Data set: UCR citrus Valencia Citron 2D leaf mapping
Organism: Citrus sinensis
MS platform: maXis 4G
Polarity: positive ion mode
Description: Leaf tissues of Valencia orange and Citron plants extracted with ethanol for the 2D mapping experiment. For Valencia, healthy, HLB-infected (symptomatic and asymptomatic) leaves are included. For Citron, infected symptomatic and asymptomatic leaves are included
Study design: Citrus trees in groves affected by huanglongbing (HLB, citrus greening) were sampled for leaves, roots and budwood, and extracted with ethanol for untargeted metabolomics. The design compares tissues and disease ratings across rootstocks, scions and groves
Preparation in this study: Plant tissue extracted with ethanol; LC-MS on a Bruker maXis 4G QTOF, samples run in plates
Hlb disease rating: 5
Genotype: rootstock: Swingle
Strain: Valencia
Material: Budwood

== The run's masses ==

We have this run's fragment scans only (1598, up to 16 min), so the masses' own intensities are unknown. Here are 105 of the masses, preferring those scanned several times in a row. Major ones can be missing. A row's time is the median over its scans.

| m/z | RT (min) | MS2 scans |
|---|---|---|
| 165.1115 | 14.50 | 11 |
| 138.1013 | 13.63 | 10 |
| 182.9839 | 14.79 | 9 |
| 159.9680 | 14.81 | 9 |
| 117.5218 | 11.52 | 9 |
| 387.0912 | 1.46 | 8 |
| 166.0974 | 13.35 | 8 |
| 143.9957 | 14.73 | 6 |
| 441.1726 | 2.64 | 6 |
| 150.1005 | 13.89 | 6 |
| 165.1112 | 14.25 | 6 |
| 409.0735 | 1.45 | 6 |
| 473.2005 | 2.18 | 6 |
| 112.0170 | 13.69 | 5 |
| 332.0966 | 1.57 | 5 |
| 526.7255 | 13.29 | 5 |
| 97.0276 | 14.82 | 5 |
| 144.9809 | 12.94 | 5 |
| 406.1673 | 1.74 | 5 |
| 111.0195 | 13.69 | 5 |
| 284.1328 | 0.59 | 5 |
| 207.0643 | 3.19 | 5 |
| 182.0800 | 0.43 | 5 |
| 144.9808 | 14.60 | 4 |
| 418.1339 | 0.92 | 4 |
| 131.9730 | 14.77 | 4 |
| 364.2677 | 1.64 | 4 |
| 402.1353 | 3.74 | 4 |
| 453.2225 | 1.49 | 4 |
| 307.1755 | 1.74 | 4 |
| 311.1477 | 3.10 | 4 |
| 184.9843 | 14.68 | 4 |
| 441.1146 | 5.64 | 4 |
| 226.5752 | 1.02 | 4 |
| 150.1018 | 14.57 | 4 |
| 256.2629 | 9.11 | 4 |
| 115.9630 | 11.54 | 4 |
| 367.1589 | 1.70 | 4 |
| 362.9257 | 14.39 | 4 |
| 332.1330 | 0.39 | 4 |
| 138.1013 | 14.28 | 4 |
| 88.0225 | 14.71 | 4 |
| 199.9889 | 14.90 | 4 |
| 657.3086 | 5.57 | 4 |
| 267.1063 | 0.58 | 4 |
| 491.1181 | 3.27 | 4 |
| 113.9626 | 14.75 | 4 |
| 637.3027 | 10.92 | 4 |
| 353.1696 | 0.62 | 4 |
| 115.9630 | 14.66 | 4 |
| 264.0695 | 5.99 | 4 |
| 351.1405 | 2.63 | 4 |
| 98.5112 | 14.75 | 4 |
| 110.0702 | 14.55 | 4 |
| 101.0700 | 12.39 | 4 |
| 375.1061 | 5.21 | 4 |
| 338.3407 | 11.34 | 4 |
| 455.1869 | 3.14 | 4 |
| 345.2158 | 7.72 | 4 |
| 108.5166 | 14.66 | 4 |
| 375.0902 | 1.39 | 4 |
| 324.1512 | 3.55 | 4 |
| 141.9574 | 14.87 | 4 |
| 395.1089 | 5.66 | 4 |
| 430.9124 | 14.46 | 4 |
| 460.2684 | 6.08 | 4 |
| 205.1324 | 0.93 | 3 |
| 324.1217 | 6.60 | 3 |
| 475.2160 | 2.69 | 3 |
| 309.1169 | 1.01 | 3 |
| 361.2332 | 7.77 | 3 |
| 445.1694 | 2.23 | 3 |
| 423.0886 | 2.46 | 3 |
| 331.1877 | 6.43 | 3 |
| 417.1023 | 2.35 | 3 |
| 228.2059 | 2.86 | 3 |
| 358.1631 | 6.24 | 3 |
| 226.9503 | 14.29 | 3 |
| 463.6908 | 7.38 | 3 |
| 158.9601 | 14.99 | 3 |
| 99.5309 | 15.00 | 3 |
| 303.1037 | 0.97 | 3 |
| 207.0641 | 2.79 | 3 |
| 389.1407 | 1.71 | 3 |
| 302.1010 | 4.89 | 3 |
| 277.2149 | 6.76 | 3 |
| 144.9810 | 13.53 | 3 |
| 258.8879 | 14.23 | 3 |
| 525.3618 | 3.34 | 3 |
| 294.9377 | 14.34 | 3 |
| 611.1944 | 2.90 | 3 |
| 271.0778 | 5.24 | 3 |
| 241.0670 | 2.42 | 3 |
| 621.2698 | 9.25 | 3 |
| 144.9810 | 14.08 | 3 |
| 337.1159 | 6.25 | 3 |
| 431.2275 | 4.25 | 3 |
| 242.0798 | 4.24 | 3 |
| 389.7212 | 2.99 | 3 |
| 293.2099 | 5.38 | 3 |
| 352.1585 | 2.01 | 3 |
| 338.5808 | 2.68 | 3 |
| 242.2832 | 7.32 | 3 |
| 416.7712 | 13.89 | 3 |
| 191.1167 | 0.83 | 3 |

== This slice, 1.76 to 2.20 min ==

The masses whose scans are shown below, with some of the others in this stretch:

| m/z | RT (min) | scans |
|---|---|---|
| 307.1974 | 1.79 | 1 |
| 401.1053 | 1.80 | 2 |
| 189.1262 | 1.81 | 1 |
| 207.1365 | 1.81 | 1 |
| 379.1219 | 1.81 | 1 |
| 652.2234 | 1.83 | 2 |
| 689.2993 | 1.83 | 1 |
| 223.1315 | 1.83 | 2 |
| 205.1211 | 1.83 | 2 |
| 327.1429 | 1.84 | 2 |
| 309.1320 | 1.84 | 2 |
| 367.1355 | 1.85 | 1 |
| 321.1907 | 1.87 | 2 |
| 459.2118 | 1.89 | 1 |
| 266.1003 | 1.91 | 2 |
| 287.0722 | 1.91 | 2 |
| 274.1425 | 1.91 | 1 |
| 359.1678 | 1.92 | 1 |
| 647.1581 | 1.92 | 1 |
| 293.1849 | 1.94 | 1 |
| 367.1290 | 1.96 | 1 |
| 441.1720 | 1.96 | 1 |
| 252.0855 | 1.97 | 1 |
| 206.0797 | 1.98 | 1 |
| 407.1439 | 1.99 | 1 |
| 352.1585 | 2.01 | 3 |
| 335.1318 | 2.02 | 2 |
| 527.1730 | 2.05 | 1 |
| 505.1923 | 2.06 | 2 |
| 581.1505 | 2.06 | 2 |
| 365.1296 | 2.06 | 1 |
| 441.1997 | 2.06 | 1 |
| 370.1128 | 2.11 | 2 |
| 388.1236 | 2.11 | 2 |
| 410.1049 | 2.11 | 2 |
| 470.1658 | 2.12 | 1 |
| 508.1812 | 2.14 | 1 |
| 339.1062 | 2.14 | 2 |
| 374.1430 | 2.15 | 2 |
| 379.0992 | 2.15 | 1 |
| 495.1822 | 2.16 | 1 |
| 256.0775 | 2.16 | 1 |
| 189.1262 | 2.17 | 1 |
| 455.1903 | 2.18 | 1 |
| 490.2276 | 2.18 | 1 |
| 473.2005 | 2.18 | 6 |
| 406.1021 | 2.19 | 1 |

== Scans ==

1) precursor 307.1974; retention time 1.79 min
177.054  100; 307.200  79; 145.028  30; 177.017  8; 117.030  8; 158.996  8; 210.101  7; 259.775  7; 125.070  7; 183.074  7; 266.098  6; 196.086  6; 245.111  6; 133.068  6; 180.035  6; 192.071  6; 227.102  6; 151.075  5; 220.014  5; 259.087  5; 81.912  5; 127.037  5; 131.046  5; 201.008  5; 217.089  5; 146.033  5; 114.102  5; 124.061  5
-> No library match. Formula candidates: C17H27N2O3+, score 0.13.

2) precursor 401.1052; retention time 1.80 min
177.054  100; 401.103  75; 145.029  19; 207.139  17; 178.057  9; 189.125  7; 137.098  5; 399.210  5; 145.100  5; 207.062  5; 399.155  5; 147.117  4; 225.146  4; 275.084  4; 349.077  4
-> Ion C17H21O11+, likely [M+H]+ of C17H20O11; structure open. Estimated probability 0.71.
Annotated peaks: 145.029 = C9H5O2+; 145.100 = C11H13+; 147.117 = C11H15+; 177.054 = C10H9O3+; 189.125 = C13H17O+; 207.062 = C11H11O4+; 349.077 = C13H17O11+ (loss of C4H4); 401.103 = precursor

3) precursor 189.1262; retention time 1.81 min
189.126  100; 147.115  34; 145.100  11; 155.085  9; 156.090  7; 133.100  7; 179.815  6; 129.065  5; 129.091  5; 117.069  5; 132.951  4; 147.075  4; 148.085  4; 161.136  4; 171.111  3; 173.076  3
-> Ion C13H17O+, likely [M+H]+ of C13H16O; structure open. Estimated probability 0.72.
Candidates for C13H16O [M+H]+, with the chance of each: 14% 3-ethyl-8a-methyl-2,3-dihydroazulen-1-one, CCC1CC(=O)C2(C)C=CC=CC=C12; 9% 8-methyl-9-methylidenetricyclo[3.3.3.01,5]undec-7-en-2-one, C=C1CCC23CC=C(C)C12C(=O)CC3; 4% 2,6-dimethyltricyclo[6.3.0.03,6]undeca-1,9-dien-4-one, CC1=C2CC=CC2CC2(C)CC(=O)C12; 73% not listed
Annotated peaks: 117.069 = C9H9+ (loss of C4H8O); 133.100 = C10H13+ (loss of C3H4O); 145.100 = C11H13+ (loss of C2H4O); 147.115 = C11H15+ (loss of C2H2O); 155.085 = C12H11+; 189.126 = precursor

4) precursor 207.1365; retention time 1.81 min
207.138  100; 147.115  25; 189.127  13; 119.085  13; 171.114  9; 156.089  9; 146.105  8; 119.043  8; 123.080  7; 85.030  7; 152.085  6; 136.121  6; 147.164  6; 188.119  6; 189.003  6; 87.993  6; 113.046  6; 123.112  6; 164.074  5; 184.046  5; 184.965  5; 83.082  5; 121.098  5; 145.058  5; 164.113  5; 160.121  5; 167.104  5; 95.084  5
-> Ion formula C13H19O2+; adduct and structure open.

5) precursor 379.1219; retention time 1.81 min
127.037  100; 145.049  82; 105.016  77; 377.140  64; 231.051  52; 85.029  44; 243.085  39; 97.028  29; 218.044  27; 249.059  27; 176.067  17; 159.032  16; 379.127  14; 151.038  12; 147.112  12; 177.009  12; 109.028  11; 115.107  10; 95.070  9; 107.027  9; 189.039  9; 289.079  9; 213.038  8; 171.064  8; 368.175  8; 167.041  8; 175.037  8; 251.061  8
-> Best ion formula, uncertain: C15H23O11+. Estimated probability 0.69.
Annotated peaks: 85.029 = C4H5O2+; 97.028 = C5H5O2+; 105.016 = C3H5O4+; 109.028 = C6H5O2+; 127.037 = C6H7O3+; 145.049 = C6H9O4+; 151.038 = C8H7O3+; 171.064 = C8H11O4+; 175.037 = C10H7O3+; 189.039 = C7H9O6+; 213.038 = C9H9O6+; 243.085 = C11H15O6+; 249.059 = C9H13O8+

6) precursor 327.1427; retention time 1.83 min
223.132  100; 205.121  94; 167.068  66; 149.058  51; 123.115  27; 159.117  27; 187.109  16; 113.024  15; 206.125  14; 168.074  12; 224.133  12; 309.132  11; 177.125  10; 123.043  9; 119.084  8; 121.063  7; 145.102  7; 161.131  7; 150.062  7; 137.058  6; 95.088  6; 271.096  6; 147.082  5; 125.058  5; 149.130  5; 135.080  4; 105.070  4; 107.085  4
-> Best ion formula, uncertain: C16H23O7+. Estimated probability 0.74.
Annotated peaks: 105.070 = C8H9+; 107.085 = C8H11+; 113.024 = C5H5O3+; 119.084 = C9H11+; 121.063 = C8H9O+; 123.043 = C7H7O2+; 123.115 = C9H15+; 125.058 = C7H9O2+; 135.080 = C9H11O+; 137.058 = C8H9O2+; 149.058 = C9H9O2+; 149.130 = C11H17+; 159.117 = C12H15+; 161.131 = C12H17+; 167.068 = C9H11O3+; 177.125 = C12H17O+; 187.109 = C13H15O+; 205.121 = C13H17O2+; 223.132 = C13H19O3+; 309.132 = C16H21O6+ (loss of H2O)

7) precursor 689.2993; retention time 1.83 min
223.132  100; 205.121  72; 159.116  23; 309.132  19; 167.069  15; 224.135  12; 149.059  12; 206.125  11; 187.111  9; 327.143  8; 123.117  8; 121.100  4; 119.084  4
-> Best ion formula, uncertain: C32H49O16+. Estimated probability 0.62.
Annotated peaks: 119.084 = C9H11+; 121.100 = C9H13+; 123.117 = C9H15+; 149.059 = C9H9O2+; 159.116 = C12H15+; 167.069 = C9H11O3+; 187.111 = C13H15O+; 205.121 = C13H17O2+; 223.132 = C13H19O3+; 309.132 = C16H21O6+; 327.143 = C16H23O7+

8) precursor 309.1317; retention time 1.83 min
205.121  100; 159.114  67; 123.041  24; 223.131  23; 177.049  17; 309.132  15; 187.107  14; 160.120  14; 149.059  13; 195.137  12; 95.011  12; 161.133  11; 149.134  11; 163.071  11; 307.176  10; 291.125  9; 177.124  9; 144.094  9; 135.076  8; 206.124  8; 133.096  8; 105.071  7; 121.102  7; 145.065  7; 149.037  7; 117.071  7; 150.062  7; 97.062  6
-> Best ion formula, uncertain: C16H21O6+. This scan alone may not settle the call. Estimated probability 0.79.
Annotated peaks: 95.011 = C5H3O2+; 121.102 = C9H13+; 145.065 = C10H9O+; 149.059 = C9H9O2+; 159.114 = C12H15+; 161.133 = C12H17+; 195.137 = C12H19O2+; 205.121 = C13H17O2+; 223.131 = C13H19O3+ (loss of C3H2O3); 309.132 = precursor

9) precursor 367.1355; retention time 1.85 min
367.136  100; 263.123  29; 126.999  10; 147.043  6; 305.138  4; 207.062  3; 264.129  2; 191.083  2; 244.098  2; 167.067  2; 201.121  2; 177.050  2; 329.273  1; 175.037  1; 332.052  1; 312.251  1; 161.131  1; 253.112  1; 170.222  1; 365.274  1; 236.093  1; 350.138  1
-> Ion C16H24NaO8+, likely [M+Na]+ of C16H24O8; structure open. Estimated probability 0.93. Class: Carboxylic acids and derivatives.
Annotated peaks: 126.999 = C3H4NaO4+; 147.043 = C9H7O2+; 161.131 = C12H17+; 167.067 = C7H12NaO3+; 175.037 = C10H7O3+; 177.050 = C8H10NaO3+; 367.136 = precursor

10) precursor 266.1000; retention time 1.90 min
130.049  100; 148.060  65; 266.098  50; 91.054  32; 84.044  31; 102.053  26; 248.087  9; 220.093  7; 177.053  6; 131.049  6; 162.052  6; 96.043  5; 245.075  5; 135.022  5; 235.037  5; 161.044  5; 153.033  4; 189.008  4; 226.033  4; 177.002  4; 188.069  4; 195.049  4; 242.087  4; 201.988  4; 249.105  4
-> [M+H]+ of C13H15NO5. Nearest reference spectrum N-Phenylacetylglutamic acid, O=C(O)CCC(NC(=O)Cc1ccccc1)C(=O)O; the fit is partial, so an isomer is as likely. Class: Organic acids and derivatives > Carboxylic acids and derivatives.
Annotated peaks: 84.044 = C4H6NO+; 91.054 = C7H7+; 102.053 = C4H8NO2+; 130.049 = C5H8NO3+; 148.060 = C5H10NO4+; 266.098 = precursor

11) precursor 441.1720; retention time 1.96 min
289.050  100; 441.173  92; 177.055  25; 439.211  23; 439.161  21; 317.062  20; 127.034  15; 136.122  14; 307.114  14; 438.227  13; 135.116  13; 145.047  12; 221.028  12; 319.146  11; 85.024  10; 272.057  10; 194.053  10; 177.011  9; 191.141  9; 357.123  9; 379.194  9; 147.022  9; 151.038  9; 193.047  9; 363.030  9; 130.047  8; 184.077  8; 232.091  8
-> Best ion formula, uncertain: C19H30NaO10+. Estimated probability 0.59.
Annotated peaks: 85.024 = C2H6NaO2+; 127.034 = C4H8NaO3+; 135.116 = C10H15+; 151.038 = C8H7O3+; 177.055 = C10H9O3+; 221.028 = C7H9O8+; 289.050 = C9H14NaO9+; 319.146 = C16H24NaO5+; 441.173 = precursor

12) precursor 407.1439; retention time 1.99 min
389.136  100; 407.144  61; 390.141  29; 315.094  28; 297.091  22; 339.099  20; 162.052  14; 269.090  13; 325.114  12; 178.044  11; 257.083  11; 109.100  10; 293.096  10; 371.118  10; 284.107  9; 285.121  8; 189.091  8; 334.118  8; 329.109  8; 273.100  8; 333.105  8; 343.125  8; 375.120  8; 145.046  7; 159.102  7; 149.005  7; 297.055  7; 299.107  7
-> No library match. Formula candidates: C20H27N2O3S2+, score 0.11.

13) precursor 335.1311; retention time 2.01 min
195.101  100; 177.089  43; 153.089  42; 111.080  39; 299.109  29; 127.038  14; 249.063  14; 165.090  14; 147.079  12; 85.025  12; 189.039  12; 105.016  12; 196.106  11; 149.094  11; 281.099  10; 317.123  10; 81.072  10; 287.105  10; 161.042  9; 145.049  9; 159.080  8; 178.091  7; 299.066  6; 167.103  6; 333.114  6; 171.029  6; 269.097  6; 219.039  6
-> Ion formula C14H23O9+; adduct and structure open. Another ion of the same compound would help confirm this. Estimated probability 0.95.
Annotated peaks: 105.016 = C3H5O4+; 111.080 = C7H11O+; 127.038 = C6H7O3+; 145.049 = C6H9O4+; 147.079 = C10H11O+; 149.094 = C10H13O+; 153.089 = C9H13O2+; 159.080 = C11H11O+; 165.090 = C10H13O2+; 171.029 = C7H7O5+; 177.089 = C11H13O2+; 189.039 = C7H9O6+; 195.101 = C11H15O3+; 269.097 = C13H17O6+; 281.099 = C14H17O6+ (loss of 3 H2O); 299.109 = C14H19O7+ (loss of 2 H2O); 317.123 = C14H21O8+ (loss of H2O)

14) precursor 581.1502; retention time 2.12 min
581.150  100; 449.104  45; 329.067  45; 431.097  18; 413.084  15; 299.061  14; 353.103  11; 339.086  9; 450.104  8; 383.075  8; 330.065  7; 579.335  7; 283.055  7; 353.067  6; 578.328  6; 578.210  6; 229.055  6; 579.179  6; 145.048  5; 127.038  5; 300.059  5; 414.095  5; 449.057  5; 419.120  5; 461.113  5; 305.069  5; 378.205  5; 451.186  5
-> Ion formula C26H29O15+; adduct and structure open. Estimated probability 0.99.
Annotated peaks: 127.038 = C6H7O3+; 145.048 = C6H9O4+; 229.055 = C6H13O9+; 283.055 = C16H11O5+; 299.061 = C9H15O11+; 305.069 = C8H17O12+; 329.067 = C10H17O12+; 353.067 = C12H17O12+; 353.103 = C13H21O11+; 413.084 = C21H17O9+; 419.120 = C17H23O12+; 449.057 = C16H17O15+; 449.104 = C21H21O11+; 581.150 = precursor

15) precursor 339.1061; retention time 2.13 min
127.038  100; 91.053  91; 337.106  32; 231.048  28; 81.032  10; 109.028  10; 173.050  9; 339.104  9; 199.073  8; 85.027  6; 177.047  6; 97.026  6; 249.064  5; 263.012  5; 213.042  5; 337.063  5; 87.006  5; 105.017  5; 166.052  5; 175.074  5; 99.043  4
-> Ion formula C16H19O8+; adduct and structure open. Estimated probability 0.95.
Annotated peaks: 81.032 = C5H5O+; 85.027 = C4H5O2+; 87.006 = C3H3O3+; 91.053 = C7H7+; 97.026 = C5H5O2+; 99.043 = C5H7O2+; 105.017 = C3H5O4+; 109.028 = C6H5O2+; 127.038 = C6H7O3+; 175.074 = C11H11O2+; 199.073 = C13H11O2+; 231.048 = C9H11O7+; 339.104 = precursor

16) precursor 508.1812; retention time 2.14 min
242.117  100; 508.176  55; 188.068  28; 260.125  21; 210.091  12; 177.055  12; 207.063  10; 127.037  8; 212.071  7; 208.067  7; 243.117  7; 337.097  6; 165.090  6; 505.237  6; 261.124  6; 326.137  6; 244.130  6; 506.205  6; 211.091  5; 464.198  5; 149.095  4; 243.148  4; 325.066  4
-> Ion C24H30NO11+, likely [M+H]+ of C24H29NO11; structure open. Estimated probability 0.88.
Annotated peaks: 127.037 = C6H7O3+; 149.095 = C10H13O+; 165.090 = C10H13O2+; 177.055 = C10H9O3+; 188.068 = C11H10NO2+; 207.063 = C11H11O4+; 210.091 = C14H12NO+; 212.071 = C13H10NO2+; 242.117 = C15H16NO2+; 243.117 = C19H15+; 244.130 = C15H18NO2+; 260.125 = C15H18NO3+; 261.124 = C19H17O+; 326.137 = C19H20NO4+; 508.176 = precursor

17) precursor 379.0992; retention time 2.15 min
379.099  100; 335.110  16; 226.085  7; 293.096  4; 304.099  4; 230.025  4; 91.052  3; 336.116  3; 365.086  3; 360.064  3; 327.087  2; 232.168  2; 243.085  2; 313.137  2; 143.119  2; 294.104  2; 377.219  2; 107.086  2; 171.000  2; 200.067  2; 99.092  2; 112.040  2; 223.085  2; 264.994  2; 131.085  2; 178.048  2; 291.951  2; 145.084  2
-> Best ion formula, uncertain: C16H20NaO9+. Another ion of the same compound would help confirm this.

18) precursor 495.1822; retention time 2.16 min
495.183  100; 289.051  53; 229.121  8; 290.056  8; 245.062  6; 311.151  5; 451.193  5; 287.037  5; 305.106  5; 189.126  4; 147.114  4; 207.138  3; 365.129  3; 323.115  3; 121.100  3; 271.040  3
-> Ion C22H32NaO11+, likely [M+Na]+ of C22H32O11; structure open. Estimated probability 0.92.
Annotated peaks: 121.100 = C9H13+; 207.138 = C13H19O2+; 229.121 = C15H17O2+; 305.106 = C9H21O11+; 451.193 = C21H32NaO9+ (loss of CO2); 495.183 = precursor

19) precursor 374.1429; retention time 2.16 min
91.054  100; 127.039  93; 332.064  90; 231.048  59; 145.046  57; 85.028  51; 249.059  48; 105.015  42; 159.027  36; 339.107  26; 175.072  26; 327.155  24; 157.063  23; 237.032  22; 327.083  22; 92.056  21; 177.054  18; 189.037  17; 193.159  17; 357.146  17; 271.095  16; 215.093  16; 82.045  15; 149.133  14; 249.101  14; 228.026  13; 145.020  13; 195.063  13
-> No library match. No confident formula. Precursor loses H2O + NH3 to 339.107. By mass alone: 91.054 C7H7+, 85.028 C4H5O2+. Commonly read as 91.054 (benzyl or tropylium), though other structures fit.

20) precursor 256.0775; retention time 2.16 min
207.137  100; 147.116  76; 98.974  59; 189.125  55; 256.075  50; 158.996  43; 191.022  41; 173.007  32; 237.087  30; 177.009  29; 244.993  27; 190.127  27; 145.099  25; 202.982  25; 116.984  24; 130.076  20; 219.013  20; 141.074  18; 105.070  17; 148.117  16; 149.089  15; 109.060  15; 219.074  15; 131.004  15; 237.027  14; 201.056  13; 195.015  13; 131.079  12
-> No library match. No confident formula. By mass alone: 105.070 C8H9+.

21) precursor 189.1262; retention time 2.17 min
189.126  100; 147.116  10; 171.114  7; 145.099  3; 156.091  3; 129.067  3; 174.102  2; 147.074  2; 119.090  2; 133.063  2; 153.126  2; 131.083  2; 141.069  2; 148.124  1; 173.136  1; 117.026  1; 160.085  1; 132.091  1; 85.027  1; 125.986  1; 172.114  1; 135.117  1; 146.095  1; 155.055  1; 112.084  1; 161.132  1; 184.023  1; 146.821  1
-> Ion C13H17O+, likely [M+H]+ of C13H16O; structure open. Estimated probability 0.77.
Candidates for C13H16O [M+H]+, with the chance of each: 14% 4-(5,5-dimethylcyclohepta-1,3,6-trien-1-yl)but-3-en-2-one, CC(=O)C=CC1=CC=CC(C)(C)C=C1; 10% 4-(3,4,5-trimethylphenyl)but-3-en-2-one, CC(=O)C=Cc1cc(C)c(C)c(C)c1; 8% 3,3,5,6-Tetramethyl-1-indanone, Cc1cc2c(cc1C)C(C)(C)CC2=O; 68% not listed
Annotated peaks: 131.083 = C10H11+ (loss of C3H6O); 133.063 = C9H9O+ (loss of C4H8); 135.117 = C10H15+ (loss of C3H2O); 141.069 = C11H9+; 145.099 = C11H13+ (loss of C2H4O); 147.116 = C11H15+ (loss of C2H2O); 161.132 = C12H17+ (loss of CO); 189.126 = precursor

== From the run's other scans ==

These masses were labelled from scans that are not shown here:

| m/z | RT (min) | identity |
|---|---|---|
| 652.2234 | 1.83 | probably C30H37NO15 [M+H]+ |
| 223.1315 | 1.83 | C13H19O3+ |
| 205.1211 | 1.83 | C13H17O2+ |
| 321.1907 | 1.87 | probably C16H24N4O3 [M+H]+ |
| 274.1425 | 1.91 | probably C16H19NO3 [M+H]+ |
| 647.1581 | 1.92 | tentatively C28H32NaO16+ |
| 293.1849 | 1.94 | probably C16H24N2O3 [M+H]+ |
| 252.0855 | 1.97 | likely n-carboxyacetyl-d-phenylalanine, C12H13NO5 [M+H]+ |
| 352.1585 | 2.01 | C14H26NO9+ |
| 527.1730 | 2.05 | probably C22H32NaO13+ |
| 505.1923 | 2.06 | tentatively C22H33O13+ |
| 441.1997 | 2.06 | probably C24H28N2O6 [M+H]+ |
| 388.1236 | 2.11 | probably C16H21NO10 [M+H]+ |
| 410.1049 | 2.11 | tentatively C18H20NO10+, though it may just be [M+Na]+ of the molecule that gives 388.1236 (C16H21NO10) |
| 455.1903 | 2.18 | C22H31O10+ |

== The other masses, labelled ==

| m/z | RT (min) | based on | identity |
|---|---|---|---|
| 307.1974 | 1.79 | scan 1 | unlabelled |
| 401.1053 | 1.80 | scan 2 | probably C17H20O11 [M+H]+ |
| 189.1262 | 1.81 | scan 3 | probably C13H16O [M+H]+ |
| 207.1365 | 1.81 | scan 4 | probably C13H19O2+ |
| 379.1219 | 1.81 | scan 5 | tentatively C15H23O11+ |
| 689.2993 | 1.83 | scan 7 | tentatively C32H49O16+ |
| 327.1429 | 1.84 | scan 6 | tentatively C16H23O7+ |
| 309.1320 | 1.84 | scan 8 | tentatively C16H21O6+ |
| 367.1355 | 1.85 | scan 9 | probably C16H24O8 [M+Na]+ |
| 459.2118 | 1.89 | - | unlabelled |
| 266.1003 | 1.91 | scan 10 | tentatively N-Phenylacetylglutamic acid or an isomer, C13H15NO5 [M+H]+ |
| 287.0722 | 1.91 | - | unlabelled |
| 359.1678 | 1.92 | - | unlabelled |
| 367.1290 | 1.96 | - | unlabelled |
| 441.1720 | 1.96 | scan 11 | tentatively C19H30NaO10+ |
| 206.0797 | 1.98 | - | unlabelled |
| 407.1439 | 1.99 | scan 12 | unlabelled |
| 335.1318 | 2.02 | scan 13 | probably C14H23O9+ |
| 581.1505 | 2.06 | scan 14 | C26H29O15+ |
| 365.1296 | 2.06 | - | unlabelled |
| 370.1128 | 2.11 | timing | probably [M+H-H2O]+ of the molecule that gives 388.1236 (C16H21NO10) |
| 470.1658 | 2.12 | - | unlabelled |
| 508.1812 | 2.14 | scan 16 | probably C24H29NO11 [M+H]+ |
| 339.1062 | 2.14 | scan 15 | C16H19O8+ |
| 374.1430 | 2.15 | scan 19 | unlabelled |
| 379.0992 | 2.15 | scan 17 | tentatively C16H20NaO9+ |
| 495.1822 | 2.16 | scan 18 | probably C22H32O11 [M+Na]+ |
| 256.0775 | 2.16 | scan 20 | unlabelled |
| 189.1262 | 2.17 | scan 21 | probably C13H16O [M+H]+ |
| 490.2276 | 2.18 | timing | probably [M+NH4]+ of the molecule that gives 495.1822 (C22H32O11) |
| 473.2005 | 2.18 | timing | probably [M+H]+ of the molecule that gives 495.1822 (C22H32O11) |
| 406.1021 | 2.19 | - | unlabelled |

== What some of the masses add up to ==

- At 2.11 min, 2 masses probably come from one molecule, C16H21NO10: 388.1236 [M+H]+ and 370.1128 [M+H-H2O]+.
- At 2.16 min, 3 masses probably come from one molecule, C22H32O11: 495.1822 [M+Na]+, 473.2005 [M+H]+ and 490.2276 [M+NH4]+.